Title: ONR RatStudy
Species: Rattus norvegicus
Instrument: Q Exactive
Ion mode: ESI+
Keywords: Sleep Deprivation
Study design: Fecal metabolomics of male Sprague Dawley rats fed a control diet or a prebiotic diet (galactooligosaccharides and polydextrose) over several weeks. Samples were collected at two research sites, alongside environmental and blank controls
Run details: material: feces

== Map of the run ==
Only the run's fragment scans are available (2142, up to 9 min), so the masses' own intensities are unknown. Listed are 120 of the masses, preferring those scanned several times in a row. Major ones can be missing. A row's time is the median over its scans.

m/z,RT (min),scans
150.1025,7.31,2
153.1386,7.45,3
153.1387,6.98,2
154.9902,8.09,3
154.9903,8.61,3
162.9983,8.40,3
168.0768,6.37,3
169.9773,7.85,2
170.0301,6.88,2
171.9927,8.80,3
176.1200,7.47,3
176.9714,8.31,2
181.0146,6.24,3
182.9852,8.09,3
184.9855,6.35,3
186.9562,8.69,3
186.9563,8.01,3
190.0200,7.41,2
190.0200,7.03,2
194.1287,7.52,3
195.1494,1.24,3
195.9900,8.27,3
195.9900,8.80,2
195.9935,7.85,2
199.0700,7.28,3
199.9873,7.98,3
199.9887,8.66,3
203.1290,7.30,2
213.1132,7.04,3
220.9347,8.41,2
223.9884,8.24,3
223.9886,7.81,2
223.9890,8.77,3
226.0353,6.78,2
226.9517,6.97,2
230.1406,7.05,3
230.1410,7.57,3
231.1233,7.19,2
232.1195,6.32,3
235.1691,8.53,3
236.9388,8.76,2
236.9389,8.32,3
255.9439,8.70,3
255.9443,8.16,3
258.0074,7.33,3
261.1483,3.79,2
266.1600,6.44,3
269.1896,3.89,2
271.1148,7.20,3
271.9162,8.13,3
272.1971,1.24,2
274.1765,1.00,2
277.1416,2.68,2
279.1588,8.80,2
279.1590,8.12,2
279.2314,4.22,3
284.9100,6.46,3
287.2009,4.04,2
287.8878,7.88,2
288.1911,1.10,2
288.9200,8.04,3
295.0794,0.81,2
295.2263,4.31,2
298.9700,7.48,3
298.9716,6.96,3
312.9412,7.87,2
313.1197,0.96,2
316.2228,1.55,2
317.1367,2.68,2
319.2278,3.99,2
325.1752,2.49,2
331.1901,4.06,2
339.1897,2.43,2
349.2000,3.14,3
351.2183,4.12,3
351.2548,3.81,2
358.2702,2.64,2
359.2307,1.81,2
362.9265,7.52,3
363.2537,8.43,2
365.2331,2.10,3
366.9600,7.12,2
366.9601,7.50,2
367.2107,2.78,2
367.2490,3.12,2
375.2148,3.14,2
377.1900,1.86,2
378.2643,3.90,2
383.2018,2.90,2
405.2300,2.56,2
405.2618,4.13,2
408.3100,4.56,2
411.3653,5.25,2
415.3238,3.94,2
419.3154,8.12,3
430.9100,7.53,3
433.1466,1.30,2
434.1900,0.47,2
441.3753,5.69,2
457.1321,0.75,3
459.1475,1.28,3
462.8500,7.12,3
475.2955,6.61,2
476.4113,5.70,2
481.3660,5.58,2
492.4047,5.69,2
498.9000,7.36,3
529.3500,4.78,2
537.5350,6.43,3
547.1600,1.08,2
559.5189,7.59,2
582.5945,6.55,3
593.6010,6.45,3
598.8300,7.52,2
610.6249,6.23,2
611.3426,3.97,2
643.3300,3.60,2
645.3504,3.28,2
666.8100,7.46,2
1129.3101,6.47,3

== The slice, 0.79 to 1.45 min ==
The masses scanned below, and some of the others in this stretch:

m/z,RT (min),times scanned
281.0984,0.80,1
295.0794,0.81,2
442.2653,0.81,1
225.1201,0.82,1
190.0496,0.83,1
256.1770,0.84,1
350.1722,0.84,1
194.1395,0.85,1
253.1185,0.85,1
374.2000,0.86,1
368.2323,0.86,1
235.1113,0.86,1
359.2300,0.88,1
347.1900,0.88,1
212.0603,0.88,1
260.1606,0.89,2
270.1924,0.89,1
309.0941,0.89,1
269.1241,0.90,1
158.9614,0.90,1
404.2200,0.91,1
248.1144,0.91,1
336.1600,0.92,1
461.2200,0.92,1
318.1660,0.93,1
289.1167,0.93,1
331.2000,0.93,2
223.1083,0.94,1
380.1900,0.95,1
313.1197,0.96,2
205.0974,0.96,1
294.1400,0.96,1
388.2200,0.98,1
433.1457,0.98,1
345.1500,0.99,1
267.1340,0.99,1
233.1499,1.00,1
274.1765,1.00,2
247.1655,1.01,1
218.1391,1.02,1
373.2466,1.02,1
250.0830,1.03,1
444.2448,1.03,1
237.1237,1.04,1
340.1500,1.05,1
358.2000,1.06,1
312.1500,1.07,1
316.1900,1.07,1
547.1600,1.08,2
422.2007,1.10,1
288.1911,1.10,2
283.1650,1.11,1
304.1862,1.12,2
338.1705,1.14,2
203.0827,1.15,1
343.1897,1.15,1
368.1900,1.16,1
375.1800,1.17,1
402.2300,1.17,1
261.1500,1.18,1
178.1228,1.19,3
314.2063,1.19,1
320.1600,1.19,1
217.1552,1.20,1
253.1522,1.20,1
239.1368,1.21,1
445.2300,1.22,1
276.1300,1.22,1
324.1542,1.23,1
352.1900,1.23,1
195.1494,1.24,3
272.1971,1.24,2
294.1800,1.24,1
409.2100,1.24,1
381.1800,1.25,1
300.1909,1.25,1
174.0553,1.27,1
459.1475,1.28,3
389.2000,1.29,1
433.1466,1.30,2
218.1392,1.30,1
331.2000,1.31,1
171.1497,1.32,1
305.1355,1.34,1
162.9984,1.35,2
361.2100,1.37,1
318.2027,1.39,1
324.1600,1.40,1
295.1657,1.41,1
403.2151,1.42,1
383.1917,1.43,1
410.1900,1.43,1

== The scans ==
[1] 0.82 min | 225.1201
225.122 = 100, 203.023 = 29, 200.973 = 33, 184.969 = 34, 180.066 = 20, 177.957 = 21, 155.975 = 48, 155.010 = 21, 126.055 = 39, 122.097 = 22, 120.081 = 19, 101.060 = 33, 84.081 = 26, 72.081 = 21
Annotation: Ion C9H18N2NaO3+, likely [M+Na]+ of C9H18N2O3; structure open. This ion alone may not settle the call. Confidence 0.81.
Fragment ions: 72.081 C4H10N+ | 84.081 C5H10N+ | 101.060 C5H9O2+ | 120.081 C8H10N+ | 122.097 C8H12N+ | 126.055 C6H8NO2+ | 225.122 C9H18N2NaO3+ (precursor)

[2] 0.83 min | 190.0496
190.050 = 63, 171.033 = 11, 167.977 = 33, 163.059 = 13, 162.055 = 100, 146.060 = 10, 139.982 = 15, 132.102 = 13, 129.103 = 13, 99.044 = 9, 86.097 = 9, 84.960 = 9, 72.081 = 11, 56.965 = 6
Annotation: Likely Kynurenic acid, O=C(O)c1cc(=O)c2ccccc2[nH]1 (C10H7NO3, [M+H]+).

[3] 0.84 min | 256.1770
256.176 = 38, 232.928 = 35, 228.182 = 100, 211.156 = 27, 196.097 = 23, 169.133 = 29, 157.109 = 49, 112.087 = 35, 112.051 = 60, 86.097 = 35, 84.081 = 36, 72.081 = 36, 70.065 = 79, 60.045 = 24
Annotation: Ion formula probably C11H22N5O2+. This spectrum alone may not be enough to confirm it. Confidence 0.66.
Fragment ions: 60.045 C2H6NO+ | 70.065 C4H8N+ | 72.081 C4H10N+ | 84.081 C5H10N+ | 86.097 C5H12N+ | 112.051 C4H6N3O+ | 112.087 C5H10N3+ | 157.109 C6H13N4O+ | 169.133 C9H17N2O+ | 196.097 C8H12N4O2+• | 211.156 C10H19N4O+ | 228.182 C10H22N5O+ | 256.176 C11H22N5O2+ (precursor)
Chance of each structure for C11H21N5O2 [M+H]+: NC(N)=NCCCCNC(=O)C1CCCN1C=O (21%) | something else (79%)

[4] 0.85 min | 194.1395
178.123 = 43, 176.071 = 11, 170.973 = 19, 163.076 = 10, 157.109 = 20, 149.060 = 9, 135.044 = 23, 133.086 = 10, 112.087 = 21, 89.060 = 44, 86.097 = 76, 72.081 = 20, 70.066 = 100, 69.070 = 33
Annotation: Ion C9H16N5+, likely [M+H]+ of C9H15N5; structure open. This scan alone may not settle the call. Confidence 0.84.
Fragment ions: 69.070 C5H9+ | 70.066 C4H8N+ | 72.081 C4H10N+ | 86.097 C5H12N+ | 112.087 C5H10N3+

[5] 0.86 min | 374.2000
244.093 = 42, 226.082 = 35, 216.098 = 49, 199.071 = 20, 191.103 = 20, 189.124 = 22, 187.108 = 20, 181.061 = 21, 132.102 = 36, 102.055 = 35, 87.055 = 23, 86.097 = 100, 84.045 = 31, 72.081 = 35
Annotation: Fragments with one fitting formula: 102.055 C4H8NO2+, 87.055 C3H7N2O+, 86.097 C5H12N+, 84.045 C4H6NO+, 72.081 C4H10N+. Possible markers: 86.097 (leucine or isoleucine immonium), 84.045 (glutamate or glutamine fragment).

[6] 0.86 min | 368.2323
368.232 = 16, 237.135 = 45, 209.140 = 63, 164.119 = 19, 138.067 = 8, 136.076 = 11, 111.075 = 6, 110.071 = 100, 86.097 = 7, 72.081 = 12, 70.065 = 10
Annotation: Ion C17H30N5O4+, likely [M+H]+ of C17H29N5O4; structure open. Confidence 0.99.
Fragment ions: 70.065 C4H8N+ | 72.081 C4H10N+ | 86.097 C5H12N+ | 110.071 C5H8N3+ | 136.076 C8H10NO+ | 138.067 C6H8N3O+ | 164.119 C9H14N3+ | 209.140 C10H17N4O+ | 237.135 C11H17N4O2+ | 368.232 C17H30N5O4+ (precursor)
Chance of each structure for C17H29N5O4 [M+H]+: CCC(C)C(NC(=O)C(NC(=O)C(N)Cc1cnc[nH]1)C(C)C)C(=O)O (17%) | CC(C)CC(NC(=O)C(NC(=O)C(N)Cc1cnc[nH]1)C(C)C)C(=O)O (6%) | something else (77%)

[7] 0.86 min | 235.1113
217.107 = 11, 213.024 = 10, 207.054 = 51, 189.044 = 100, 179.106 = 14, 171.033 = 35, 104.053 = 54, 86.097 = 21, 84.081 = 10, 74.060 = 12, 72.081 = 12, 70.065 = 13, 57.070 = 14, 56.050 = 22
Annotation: Ion formula probably C9H19N2O3S+.

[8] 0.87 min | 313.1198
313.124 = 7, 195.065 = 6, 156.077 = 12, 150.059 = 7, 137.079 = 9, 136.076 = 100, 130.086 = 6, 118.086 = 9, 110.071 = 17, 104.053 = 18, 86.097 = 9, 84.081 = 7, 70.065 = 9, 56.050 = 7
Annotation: Tentatively Tyr-Met, CSCCC(NC(=O)C(N)Cc1ccc(O)cc1)C(=O)O or a related isomer (C14H20N2O4S, [M+H]+). Confidence 0.62. Likely class: Carboxylic acids and derivatives.
Fragment ions: 56.050 C3H6N+ | 70.065 C4H8N+ | 84.081 C5H10N+ | 86.097 C5H12N+ | 104.053 C4H10NS+ | 118.086 C5H12NO2+ | 130.086 C6H12NO2+ | 136.076 C8H10NO+ | 150.059 C5H12NO2S+ | 195.065 C10H11O4+ | 313.124 C14H21N2O4S+ (precursor)

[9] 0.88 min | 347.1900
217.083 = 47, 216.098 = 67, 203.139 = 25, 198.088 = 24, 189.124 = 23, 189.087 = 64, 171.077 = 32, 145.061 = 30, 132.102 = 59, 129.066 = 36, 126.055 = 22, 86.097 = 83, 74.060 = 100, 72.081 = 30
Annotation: Ion C14H27N4O6+, likely [M+H]+ of C14H26N4O6; structure open. Confidence 0.83.
Fragment ions: 72.081 C4H10N+ | 74.060 C3H8NO+ | 86.097 C5H12N+ | 126.055 C6H8NO2+ | 129.066 C5H9N2O2+ | 132.102 C6H14NO2+ | 145.061 C5H9N2O3+ | 171.077 C7H11N2O3+ | 189.087 C7H13N2O4+ | 189.124 C8H17N2O3+ | 198.088 C8H12N3O3+ | 203.139 C9H19N2O3+ | 216.098 C8H14N3O4+ | 217.083 C8H13N2O5+

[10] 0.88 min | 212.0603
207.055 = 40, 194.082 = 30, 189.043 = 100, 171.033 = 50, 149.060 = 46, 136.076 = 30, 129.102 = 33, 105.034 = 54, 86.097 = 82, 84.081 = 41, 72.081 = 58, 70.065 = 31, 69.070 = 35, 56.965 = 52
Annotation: Fragments with one fitting formula: 86.097 C5H12N+, 84.081 C5H10N+, 72.081 C4H10N+, 70.065 C4H8N+, 69.070 C5H9+. Possible markers: 86.097 (leucine or isoleucine immonium), 84.081 (lysine or pipecolate immonium), 70.065 (proline immonium).

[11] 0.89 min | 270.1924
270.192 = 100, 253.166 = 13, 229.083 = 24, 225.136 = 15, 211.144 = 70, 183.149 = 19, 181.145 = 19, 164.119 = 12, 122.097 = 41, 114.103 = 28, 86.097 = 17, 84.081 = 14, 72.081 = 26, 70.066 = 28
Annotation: Ion formula probably C12H24N5O2+. Confidence 0.69.
Fragment ions: 70.066 C4H8N+ | 72.081 C4H10N+ | 84.081 C5H10N+ | 86.097 C5H12N+ | 114.103 C5H12N3+ | 122.097 C8H12N+ | 164.119 C9H14N3+ | 181.145 C9H17N4+ | 183.149 C10H19N2O+ | 211.144 C11H19N2O2+ | 225.136 C10H17N4O2+ | 253.166 C12H21N4O2+ | 270.192 C12H24N5O2+ (precursor)
Chance of each structure for C12H23N5O2 [M+H]+: cyclo(L-Leu-Arg), CC(C)CC1NC(=O)C(CCCNC(=N)N)NC1=O (10%) | something else (90%)

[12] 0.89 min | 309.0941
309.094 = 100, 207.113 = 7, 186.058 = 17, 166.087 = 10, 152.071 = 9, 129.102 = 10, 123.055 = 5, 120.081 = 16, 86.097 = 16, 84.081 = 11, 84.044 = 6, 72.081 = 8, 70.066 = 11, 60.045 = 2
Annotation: Fragments with one fitting formula: 120.081 C8H10N+, 86.097 C5H12N+, 84.081 C5H10N+, 84.044 C4H6NO+, 72.081 C4H10N+, 70.066 C4H8N+, 60.045 C2H6NO+. Possible markers: 120.081 (phenylalanine immonium), 86.097 (leucine or isoleucine immonium), 84.081 (lysine or pipecolate immonium).

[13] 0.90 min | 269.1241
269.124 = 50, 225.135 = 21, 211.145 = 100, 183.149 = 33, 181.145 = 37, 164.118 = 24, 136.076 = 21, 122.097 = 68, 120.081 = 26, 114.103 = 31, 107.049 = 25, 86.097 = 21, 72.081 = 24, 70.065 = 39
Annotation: Neutral losses: CO2 to 225.135. Fragments with one fitting formula: 86.097 C5H12N+, 72.081 C4H10N+, 70.065 C4H8N+. Possible markers: 86.097 (leucine or isoleucine immonium), 70.065 (proline immonium).

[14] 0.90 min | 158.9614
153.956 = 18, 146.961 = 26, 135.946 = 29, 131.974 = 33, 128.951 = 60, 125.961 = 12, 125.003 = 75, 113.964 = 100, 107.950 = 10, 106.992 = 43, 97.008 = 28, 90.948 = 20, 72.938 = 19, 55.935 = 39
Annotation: Likely salt cluster ion. Confidence 0.80.

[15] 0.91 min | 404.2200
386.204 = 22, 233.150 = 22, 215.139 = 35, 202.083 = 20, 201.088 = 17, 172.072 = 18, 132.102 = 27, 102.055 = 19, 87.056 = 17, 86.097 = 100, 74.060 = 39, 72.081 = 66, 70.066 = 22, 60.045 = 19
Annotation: Fragments with one fitting formula: 102.055 C4H8NO2+, 87.056 C3H7N2O+, 86.097 C5H12N+, 74.060 C3H8NO+, 72.081 C4H10N+, 70.066 C4H8N+, 60.045 C2H6NO+. Possible markers: 86.097 (leucine or isoleucine immonium), 70.066 (proline immonium).

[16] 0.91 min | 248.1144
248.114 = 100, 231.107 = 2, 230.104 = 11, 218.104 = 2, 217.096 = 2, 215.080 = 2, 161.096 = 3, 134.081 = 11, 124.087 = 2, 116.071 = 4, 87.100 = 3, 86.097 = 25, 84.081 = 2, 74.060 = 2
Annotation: Ion C11H14N5O2+, likely [M+H]+ of C11H13N5O2; structure open.

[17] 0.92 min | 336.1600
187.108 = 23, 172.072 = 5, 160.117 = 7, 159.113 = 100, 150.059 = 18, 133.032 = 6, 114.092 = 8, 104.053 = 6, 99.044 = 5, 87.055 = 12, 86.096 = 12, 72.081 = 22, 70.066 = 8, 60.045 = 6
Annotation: Tentatively Ser-Val-Met, CSCCC(NC(=O)C(NC(=O)C(N)CO)C(C)C)C(=O)O or a related isomer (C13H25N3O5S, [M+H]+). Confidence 0.63. Likely class: Carboxylic acids and derivatives.
Fragment ions: 60.045 C2H6NO+ | 70.066 C4H8N+ | 72.081 C4H10N+ | 86.096 C5H12N+ | 87.055 C3H7N2O+ | 99.044 C5H7O2+ | 104.053 C4H10NS+ | 114.092 C6H12NO+ | 133.032 C5H9O2S+ | 150.059 C5H12NO2S+ | 159.113 C7H15N2O2+ | 172.072 C6H10N3O3+ | 187.108 C8H15N2O3+

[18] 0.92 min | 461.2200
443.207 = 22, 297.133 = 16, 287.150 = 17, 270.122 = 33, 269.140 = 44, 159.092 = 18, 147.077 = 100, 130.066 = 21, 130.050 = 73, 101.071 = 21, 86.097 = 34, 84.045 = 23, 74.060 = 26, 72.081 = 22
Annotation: Fragments with one fitting formula: 130.066 C9H8N+, 130.050 C5H8NO3+, 101.071 C4H9N2O+, 86.097 C5H12N+, 84.045 C4H6NO+, 74.060 C3H8NO+, 72.081 C4H10N+. Possible markers: 130.066 (indole methylene), 86.097 (leucine or isoleucine immonium), 84.045 (glutamate or glutamine fragment).

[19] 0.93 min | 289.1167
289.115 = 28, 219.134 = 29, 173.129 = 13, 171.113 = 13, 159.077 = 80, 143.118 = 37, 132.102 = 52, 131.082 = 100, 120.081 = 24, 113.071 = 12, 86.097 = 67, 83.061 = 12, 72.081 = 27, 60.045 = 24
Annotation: Tentatively H-Thr-Phe-OH, CC(O)C(N)C(=O)NC(Cc1ccccc1)C(=O)O or a related isomer (C13H18N2O4, [M+Na]+). This ion alone may not settle the call. Confidence 0.55.
Fragment ions: 60.045 C2H6NO+ | 72.081 C4H10N+ | 83.061 C4H7N2+ | 86.097 C5H12N+ | 113.071 C5H9N2O+ | 120.081 C8H10N+ | 131.082 C5H11N2O2+ | 132.102 C6H14NO2+ | 143.118 C7H15N2O+ | 159.077 C6H11N2O3+ | 171.113 C8H15N2O2+ | 289.115 C13H18N2NaO4+ (precursor)

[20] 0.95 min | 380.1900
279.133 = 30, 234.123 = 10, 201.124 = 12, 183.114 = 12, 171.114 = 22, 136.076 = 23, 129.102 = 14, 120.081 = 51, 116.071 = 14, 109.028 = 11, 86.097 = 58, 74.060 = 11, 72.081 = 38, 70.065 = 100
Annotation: Fragments with one fitting formula: 120.081 C8H10N+, 116.071 C5H10NO2+, 86.097 C5H12N+, 74.060 C3H8NO+, 72.081 C4H10N+, 70.065 C4H8N+. Possible markers: 120.081 (phenylalanine immonium), 86.097 (leucine or isoleucine immonium), 70.065 (proline immonium).

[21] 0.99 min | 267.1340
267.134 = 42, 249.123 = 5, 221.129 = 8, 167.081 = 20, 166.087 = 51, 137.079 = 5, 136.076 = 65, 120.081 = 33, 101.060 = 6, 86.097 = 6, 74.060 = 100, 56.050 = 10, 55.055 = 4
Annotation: Appears at about the same time as scan 19, and the two masses fit one molecule, C13H18N2O4, as [M+Na]+ there and [M+H]+ here. C13H18N2O4, [M+H]+: H-Thr-Phe-OH or an isomer (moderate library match). O=C(NC(Cc1ccccc1)C(=O)O)C(N)C(C)O. Belongs to Organic acids and derivatives / Carboxylic acids and derivatives.
Fragment ions: 56.050 C3H6N+ | 74.060 C3H8NO+ | 86.097 C5H12N+ | 120.081 C8H10N+ | 136.076 C8H10NO+ | 166.087 C9H12NO2+ | 221.129 C12H17N2O2+ | 249.123 C13H17N2O3+ | 267.134 C13H19N2O4+ (precursor)

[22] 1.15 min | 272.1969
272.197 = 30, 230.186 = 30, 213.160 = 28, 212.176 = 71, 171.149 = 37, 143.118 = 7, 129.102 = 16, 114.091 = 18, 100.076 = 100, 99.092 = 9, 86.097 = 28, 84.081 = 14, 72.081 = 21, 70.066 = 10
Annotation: Tentatively N-[4-[3-acetamidopropyl(acetyl)amino]butyl]acetamide, CC(=O)NCCCCN(CCCNC(C)=O)C(C)=O (C13H25N3O3, [M+H]+). Confidence 0.56. Likely class: Carboxylic acids and derivatives.
Fragment ions: 70.066 C4H8N+ | 72.081 C4H10N+ | 84.081 C5H10N+ | 86.097 C5H12N+ | 99.092 C5H11N2+ | 100.076 C5H10NO+ | 114.091 C6H12NO+ | 129.102 C6H13N2O+ | 143.118 C7H15N2O+ | 171.149 C9H19N2O+ | 212.176 C11H22N3O+ | 213.160 C11H21N2O2+ | 230.186 C11H24N3O2+ | 272.197 C13H26N3O3+ (precursor)
Chance of each structure for C13H25N3O3 [M+H]+: N-[4-[3-acetamidopropyl(acetyl)amino]butyl]acetamide, CC(=O)NCCCCN(CCCNC(C)=O)C(C)=O (56%) | something else (44%)

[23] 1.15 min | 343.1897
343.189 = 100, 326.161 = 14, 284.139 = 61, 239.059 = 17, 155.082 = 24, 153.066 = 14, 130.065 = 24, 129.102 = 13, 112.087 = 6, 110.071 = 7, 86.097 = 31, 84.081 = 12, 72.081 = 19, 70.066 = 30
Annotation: Ion C17H23N6O2+, likely [M+H]+ of C17H22N6O2; structure open. Confidence 0.90.
Fragment ions: 70.066 C4H8N+ | 72.081 C4H10N+ | 84.081 C5H10N+ | 86.097 C5H12N+ | 110.071 C5H8N3+ | 112.087 C5H10N3+ | 129.102 C6H13N2O+ | 130.065 C9H8N+ | 153.066 C7H9N2O2+ | 155.082 C7H11N2O2+ | 284.139 C16H18N3O2+ | 326.161 C17H20N5O2+ | 343.189 C17H23N6O2+ (precursor)
Chance of each structure for C17H22N6O2 [M+H]+: NC(N)=NCCCC1NC(=O)C(Cc2c[nH]c3ccccc23)NC1=O (50%) | something else (50%)

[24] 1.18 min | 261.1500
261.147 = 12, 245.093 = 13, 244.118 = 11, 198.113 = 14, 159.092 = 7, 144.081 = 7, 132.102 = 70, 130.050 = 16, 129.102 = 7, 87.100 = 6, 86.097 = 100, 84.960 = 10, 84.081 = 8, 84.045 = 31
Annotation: Unassigned.

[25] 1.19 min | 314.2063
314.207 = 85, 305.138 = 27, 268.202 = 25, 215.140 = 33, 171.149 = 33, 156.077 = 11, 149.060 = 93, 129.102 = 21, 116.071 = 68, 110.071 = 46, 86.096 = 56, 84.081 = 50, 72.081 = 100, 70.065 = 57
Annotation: Ion C15H28N3O4+, likely [M+H]+ of C15H27N3O4; structure open. Confidence 0.95.
Fragment ions: 70.065 C4H8N+ | 72.081 C4H10N+ | 84.081 C5H10N+ | 86.096 C5H12N+ | 110.071 C5H8N3+ | 116.071 C5H10NO2+ | 129.102 C6H13N2O+ | 149.060 C9H9O2+ | 156.077 C6H10N3O2+ | 171.149 C9H19N2O+ | 215.140 C10H19N2O3+ | 268.202 C14H26N3O2+ | 314.207 C15H28N3O4+ (precursor)
Chance of each structure for C15H27N3O4 [M+H]+: Val-Val-Pro, CC(C)C(N)C(=O)NC(C(=O)N1CCCC1C(=O)O)C(C)C (38%) | something else (62%)

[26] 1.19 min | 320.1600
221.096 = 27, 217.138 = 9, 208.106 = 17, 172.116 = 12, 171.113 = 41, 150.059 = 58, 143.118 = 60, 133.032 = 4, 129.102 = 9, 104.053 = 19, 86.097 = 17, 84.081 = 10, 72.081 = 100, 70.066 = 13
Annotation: Fragments with one fitting formula: 86.097 C5H12N+, 84.081 C5H10N+, 72.081 C4H10N+, 70.066 C4H8N+. Possible markers: 86.097 (leucine or isoleucine immonium).

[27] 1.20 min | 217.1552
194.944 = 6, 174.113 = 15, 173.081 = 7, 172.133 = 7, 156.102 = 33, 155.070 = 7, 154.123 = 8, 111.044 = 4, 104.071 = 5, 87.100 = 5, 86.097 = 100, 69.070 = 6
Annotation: Ion C10H21N2O3+, likely [M+H]+ of C10H20N2O3; structure open. Confidence 0.86. Likely class: Carboxylic acids and derivatives.
Fragment ions: 69.070 C5H9+ | 86.097 C5H12N+ | 104.071 C4H10NO2+ | 111.044 C6H7O2+ | 154.123 C9H16NO+ | 156.102 C8H14NO2+ | 172.133 C9H18NO2+ | 174.113 C8H16NO3+

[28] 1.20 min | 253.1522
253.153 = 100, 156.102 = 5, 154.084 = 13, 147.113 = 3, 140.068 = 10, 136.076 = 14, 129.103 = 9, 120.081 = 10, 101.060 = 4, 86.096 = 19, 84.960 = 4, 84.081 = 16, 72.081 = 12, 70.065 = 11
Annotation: Ion formula probably C11H22N2NaO3+. Confidence 0.50.
Fragment ions: 70.065 C4H8N+ | 72.081 C4H10N+ | 84.081 C5H10N+ | 86.096 C5H12N+ | 101.060 C5H9O2+ | 120.081 C8H10N+ | 129.103 C6H13N2O+ | 136.076 C8H10NO+ | 140.068 C5H11NNaO2+ | 147.113 C6H15N2O2+ | 154.084 C6H13NNaO2+ | 156.102 C8H14NO2+ | 253.153 C11H22N2NaO3+ (precursor)

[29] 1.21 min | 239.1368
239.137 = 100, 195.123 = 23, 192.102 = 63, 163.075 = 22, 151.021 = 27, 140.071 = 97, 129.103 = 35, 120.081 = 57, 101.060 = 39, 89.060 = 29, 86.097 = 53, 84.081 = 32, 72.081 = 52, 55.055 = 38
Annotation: Comes out with scan 27, and the two masses fit one molecule, C10H20N2O3, as [M+H]+ there and [M+Na]+ here. So this ion is probably C10H20N2NaO3+.
Fragment ions: 55.055 C4H7+ | 72.081 C4H10N+ | 84.081 C5H10N+ | 86.097 C5H12N+ | 89.060 C4H9O2+ | 101.060 C5H9O2+ | 120.081 C8H10N+ | 129.103 C6H13N2O+ | 140.071 C7H10NO2+ | 239.137 C10H20N2NaO3+ (precursor)

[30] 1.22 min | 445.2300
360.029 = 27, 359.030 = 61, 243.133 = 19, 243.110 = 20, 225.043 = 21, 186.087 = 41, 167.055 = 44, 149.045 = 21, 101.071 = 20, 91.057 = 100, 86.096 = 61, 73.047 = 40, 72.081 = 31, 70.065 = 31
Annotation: Fragments with one fitting formula: 101.071 C4H9N2O+, 86.096 C5H12N+, 72.081 C4H10N+, 70.065 C4H8N+. Possible markers: 86.096 (leucine or isoleucine immonium), 70.065 (proline immonium).

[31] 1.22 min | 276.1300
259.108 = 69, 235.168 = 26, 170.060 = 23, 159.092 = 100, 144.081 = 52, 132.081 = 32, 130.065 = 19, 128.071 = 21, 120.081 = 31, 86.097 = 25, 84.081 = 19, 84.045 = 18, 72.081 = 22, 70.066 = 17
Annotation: Fragments with one fitting formula: 120.081 C8H10N+, 72.081 C4H10N+, 70.066 C4H8N+. Possible markers: 120.081 (phenylalanine immonium), 70.066 (proline immonium).

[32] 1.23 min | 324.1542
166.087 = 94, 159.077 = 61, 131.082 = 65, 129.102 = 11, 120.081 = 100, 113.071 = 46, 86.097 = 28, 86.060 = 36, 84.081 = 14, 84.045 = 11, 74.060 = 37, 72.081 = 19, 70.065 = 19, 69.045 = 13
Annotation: Tentatively Gly-Thr-Phe, CC(O)C(NC(=O)CN)C(=O)NC(Cc1ccccc1)C(=O)O or a related isomer (C15H21N3O5, [M+H]+). Confidence 0.63. Likely class: Carboxylic acids and derivatives.
Fragment ions: 69.045 C3H5N2+ | 70.065 C4H8N+ | 72.081 C4H10N+ | 74.060 C3H8NO+ | 84.045 C4H6NO+ | 84.081 C5H10N+ | 86.060 C4H8NO+ | 86.097 C5H12N+ | 113.071 C5H9N2O+ | 120.081 C8H10N+ | 129.102 C6H13N2O+ | 131.082 C5H11N2O2+ | 159.077 C6H11N2O3+ | 166.087 C9H12NO2+

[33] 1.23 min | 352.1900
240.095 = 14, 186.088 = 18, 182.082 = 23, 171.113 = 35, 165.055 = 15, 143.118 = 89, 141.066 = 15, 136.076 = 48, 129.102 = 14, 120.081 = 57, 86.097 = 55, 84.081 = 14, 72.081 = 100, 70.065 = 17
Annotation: Ion C17H26N3O5+, likely [M+H]+ of C17H25N3O5; structure open. Confidence 0.72.
Fragment ions: 70.065 C4H8N+ | 72.081 C4H10N+ | 84.081 C5H10N+ | 86.097 C5H12N+ | 120.081 C8H10N+ | 129.102 C6H13N2O+ | 136.076 C8H10NO+ | 141.066 C6H9N2O2+ | 143.118 C7H15N2O+ | 165.055 C9H9O3+ | 171.113 C8H15N2O2+ | 182.082 C9H12NO3+ | 186.088 C7H12N3O3+

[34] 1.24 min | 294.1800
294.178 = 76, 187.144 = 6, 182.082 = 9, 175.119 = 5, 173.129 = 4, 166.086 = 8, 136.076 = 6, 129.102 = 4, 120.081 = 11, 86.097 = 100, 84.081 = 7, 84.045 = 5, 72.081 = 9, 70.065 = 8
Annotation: Appears at about the same time as scan 22, and the two masses fit one molecule, C13H25N3O3, as [M+H]+ there and [M+Na]+ here. Without that clue: Candidate ion formulas, none certain: C15H24N3O3+, score 0.12. Fragments with one fitting formula: 120.081 C8H10N+, 86.097 C5H12N+, 84.081 C5H10N+, 72.081 C4H10N+, 70.065 C4H8N+. Possible markers: 86.097 (leucine or isoleucine immonium).

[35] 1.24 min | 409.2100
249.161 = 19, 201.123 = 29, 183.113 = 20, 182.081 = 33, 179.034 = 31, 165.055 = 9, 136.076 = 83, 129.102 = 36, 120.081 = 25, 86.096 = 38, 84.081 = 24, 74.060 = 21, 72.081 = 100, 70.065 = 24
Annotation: Tentatively Val-Gln-Tyr, CC(C)C(N)C(=O)NC(CCC(N)=O)C(=O)NC(Cc1ccc(O)cc1)C(=O)O or a related isomer (C19H28N4O6, [M+H]+). Confidence 0.52. Likely class: Polypeptides.
Fragment ions: 70.065 C4H8N+ | 72.081 C4H10N+ | 74.060 C3H8NO+ | 84.081 C5H10N+ | 86.096 C5H12N+ | 120.081 C8H10N+ | 129.102 C6H13N2O+ | 136.076 C8H10NO+ | 165.055 C9H9O3+ | 179.034 C9H7O4+ | 182.081 C9H12NO3+ | 183.113 C9H15N2O2+ | 201.123 C9H17N2O3+ | 249.161 C14H21N2O2+
Chance of each structure for C19H28N4O6 [M+H]+: Val-Gln-Tyr, CC(C)C(N)C(=O)NC(CCC(N)=O)C(=O)NC(Cc1ccc(O)cc1)C(=O)O (41%) | something else (59%)

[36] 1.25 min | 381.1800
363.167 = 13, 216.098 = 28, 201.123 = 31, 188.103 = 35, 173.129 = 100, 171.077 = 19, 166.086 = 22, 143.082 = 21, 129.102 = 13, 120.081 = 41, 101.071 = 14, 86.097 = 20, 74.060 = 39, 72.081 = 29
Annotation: [M+H]+ of C17H24N4O6; probably Asn-Thr-Phe, CC(O)C(NC(=O)C(N)CC(N)=O)C(=O)NC(Cc1ccccc1)C(=O)O or a near isomer. Confidence 0.71. Likely class: Polypeptides.
Fragment ions: 72.081 C4H10N+ | 74.060 C3H8NO+ | 86.097 C5H12N+ | 101.071 C4H9N2O+ | 120.081 C8H10N+ | 129.102 C6H13N2O+ | 143.082 C6H11N2O2+ | 166.086 C9H12NO2+ | 171.077 C7H11N2O3+ | 173.129 C8H17N2O2+ | 188.103 C7H14N3O3+ | 201.123 C9H17N2O3+ | 216.098 C8H14N3O4+ | 363.167 C17H23N4O5+

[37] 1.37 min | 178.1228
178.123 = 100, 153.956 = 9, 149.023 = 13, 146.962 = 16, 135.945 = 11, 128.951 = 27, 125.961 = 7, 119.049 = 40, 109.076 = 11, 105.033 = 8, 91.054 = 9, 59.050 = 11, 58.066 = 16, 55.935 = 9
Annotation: Tentatively trimethyl(phenacyl)azanium, C[N+](C)(C)CC(=O)c1ccccc1 (C11H16NO, [M]+).

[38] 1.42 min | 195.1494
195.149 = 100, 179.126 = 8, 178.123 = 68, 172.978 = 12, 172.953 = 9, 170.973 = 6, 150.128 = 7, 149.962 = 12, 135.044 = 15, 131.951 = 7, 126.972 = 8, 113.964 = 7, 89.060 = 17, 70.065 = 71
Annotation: Ion C11H19N2O+, likely [M+NH4]+ of C11H15NO; structure open. This scan alone may not settle the call. Confidence 0.81.
Fragment ions: 70.065 C4H8N+ | 150.128 C10H16N+ | 178.123 C11H16NO+ | 195.149 C11H19N2O+ (precursor)

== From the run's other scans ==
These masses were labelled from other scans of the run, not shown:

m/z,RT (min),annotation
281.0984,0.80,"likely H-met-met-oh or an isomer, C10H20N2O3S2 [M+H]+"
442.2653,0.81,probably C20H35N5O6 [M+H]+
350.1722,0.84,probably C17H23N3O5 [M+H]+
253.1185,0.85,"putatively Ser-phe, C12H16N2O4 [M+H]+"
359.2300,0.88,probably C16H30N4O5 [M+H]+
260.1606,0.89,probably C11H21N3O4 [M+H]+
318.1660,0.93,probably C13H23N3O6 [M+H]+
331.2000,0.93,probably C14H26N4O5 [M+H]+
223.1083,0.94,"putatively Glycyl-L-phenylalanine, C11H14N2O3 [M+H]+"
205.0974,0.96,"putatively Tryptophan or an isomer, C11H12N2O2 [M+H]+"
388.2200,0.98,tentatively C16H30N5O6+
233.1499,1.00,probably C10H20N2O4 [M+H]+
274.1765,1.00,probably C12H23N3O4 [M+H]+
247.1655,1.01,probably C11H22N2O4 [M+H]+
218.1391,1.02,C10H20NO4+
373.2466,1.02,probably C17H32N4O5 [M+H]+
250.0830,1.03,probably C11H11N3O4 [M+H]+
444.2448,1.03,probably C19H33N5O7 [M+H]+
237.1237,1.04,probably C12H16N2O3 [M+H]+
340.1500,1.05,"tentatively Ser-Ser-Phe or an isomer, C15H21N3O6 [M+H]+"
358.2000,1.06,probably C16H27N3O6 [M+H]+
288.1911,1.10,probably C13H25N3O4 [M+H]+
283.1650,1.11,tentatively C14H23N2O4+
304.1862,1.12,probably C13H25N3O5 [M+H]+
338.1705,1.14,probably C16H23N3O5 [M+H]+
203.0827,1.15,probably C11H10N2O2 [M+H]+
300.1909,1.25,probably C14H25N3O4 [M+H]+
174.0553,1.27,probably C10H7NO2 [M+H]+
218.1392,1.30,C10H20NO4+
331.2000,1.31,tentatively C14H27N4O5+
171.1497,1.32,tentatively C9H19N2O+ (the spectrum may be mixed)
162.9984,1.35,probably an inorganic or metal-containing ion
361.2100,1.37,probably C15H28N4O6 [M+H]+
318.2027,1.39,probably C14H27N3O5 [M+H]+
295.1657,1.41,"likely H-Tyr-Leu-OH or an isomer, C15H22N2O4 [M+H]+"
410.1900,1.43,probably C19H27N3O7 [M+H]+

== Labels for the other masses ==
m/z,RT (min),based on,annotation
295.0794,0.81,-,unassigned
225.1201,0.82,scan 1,probably C9H18N2O3 [M+Na]+
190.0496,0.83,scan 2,"likely Kynurenic acid, C10H7NO3 [M+H]+"
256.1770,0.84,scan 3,tentatively C11H22N5O2+
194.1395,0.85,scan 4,probably C9H15N5 [M+H]+
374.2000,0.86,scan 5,unassigned
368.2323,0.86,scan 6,probably C17H29N5O4 [M+H]+
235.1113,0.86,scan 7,tentatively C9H19N2O3S+
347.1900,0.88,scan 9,probably C14H26N4O6 [M+H]+
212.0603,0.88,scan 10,unassigned
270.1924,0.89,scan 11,tentatively C12H24N5O2+
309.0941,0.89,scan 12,unassigned
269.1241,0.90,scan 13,unassigned
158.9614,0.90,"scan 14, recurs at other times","probably a salt cluster ion (perhaps background, or a peak's tail)"
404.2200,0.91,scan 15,unassigned
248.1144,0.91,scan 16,probably C11H13N5O2 [M+H]+
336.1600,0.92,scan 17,"tentatively Ser-Val-Met or an isomer, C13H25N3O5S [M+H]+"
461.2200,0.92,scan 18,unassigned
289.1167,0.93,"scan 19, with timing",probably [M+Na]+ of the molecule that gives 267.1340 (tentatively H-Thr-Phe-OH or an isomer)
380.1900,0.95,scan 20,unassigned
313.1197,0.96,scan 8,"tentatively Tyr-Met or an isomer, C14H20N2O4S [M+H]+"
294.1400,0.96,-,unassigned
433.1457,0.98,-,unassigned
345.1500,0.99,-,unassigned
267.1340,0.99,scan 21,"tentatively H-Thr-Phe-OH or an isomer, C13H18N2O4 [M+H]+"
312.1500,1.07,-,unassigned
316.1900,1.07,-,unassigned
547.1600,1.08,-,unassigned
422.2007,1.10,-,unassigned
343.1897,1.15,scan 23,probably C17H22N6O2 [M+H]+
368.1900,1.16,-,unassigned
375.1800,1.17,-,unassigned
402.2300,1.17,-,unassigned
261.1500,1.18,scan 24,unassigned
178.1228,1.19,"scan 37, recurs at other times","tentatively trimethyl(phenacyl)azanium, C11H16NO [M]+ (perhaps background, or a peak's tail)"
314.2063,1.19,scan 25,probably C15H27N3O4 [M+H]+
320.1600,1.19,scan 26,unassigned
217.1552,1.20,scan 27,probably C10H20N2O3 [M+H]+
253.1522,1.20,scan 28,tentatively C11H22N2NaO3+
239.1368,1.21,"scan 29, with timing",probably [M+Na]+ of the molecule that gives 217.1552 (C10H20N2O3)
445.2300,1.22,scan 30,unassigned
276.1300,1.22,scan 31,unassigned
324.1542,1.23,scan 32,"tentatively Gly-Thr-Phe or an isomer, C15H21N3O5 [M+H]+"
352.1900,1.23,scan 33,probably C17H25N3O5 [M+H]+
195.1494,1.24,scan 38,probably C11H15NO [M+NH4]+
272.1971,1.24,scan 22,"tentatively N-[4-[3-acetamidopropyl(acetyl)amino]butyl]acetamide, C13H25N3O3 [M+H]+"
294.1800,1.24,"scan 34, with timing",probably [M+Na]+ of the molecule that gives 272.1971 (C13H25N3O3)
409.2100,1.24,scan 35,"tentatively Val-Gln-Tyr or an isomer, C19H28N4O6 [M+H]+"
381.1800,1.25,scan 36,"likely Asn-Thr-Phe or an isomer, C17H24N4O6 [M+H]+"
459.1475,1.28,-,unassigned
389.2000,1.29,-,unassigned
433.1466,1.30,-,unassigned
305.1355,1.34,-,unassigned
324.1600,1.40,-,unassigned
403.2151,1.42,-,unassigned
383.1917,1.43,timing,probably [M+Na]+ of the molecule that gives 361.2100 (C15H28N4O6)

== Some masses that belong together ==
- At 0.99 min, 2 masses probably come from one molecule, tentatively H-Thr-Phe-OH or an isomer (C13H18N2O4): 267.1340 [M+H]+ and 289.1167 [M+Na]+.
- At 1.20 min, 2 masses probably come from one molecule, C10H20N2O3: 217.1552 [M+H]+ and 239.1368 [M+Na]+.
- At 1.24 min, 2 masses probably come from one molecule, tentatively N-[4-[3-acetamidopropyl(acetyl)amino]butyl]acetamide (C13H25N3O3): 272.1971 [M+H]+ and 294.1800 [M+Na]+.
- At 1.37 min, 2 masses probably come from one molecule, C15H28N4O6: 361.2100 [M+H]+ and 383.1917 [M+Na]+.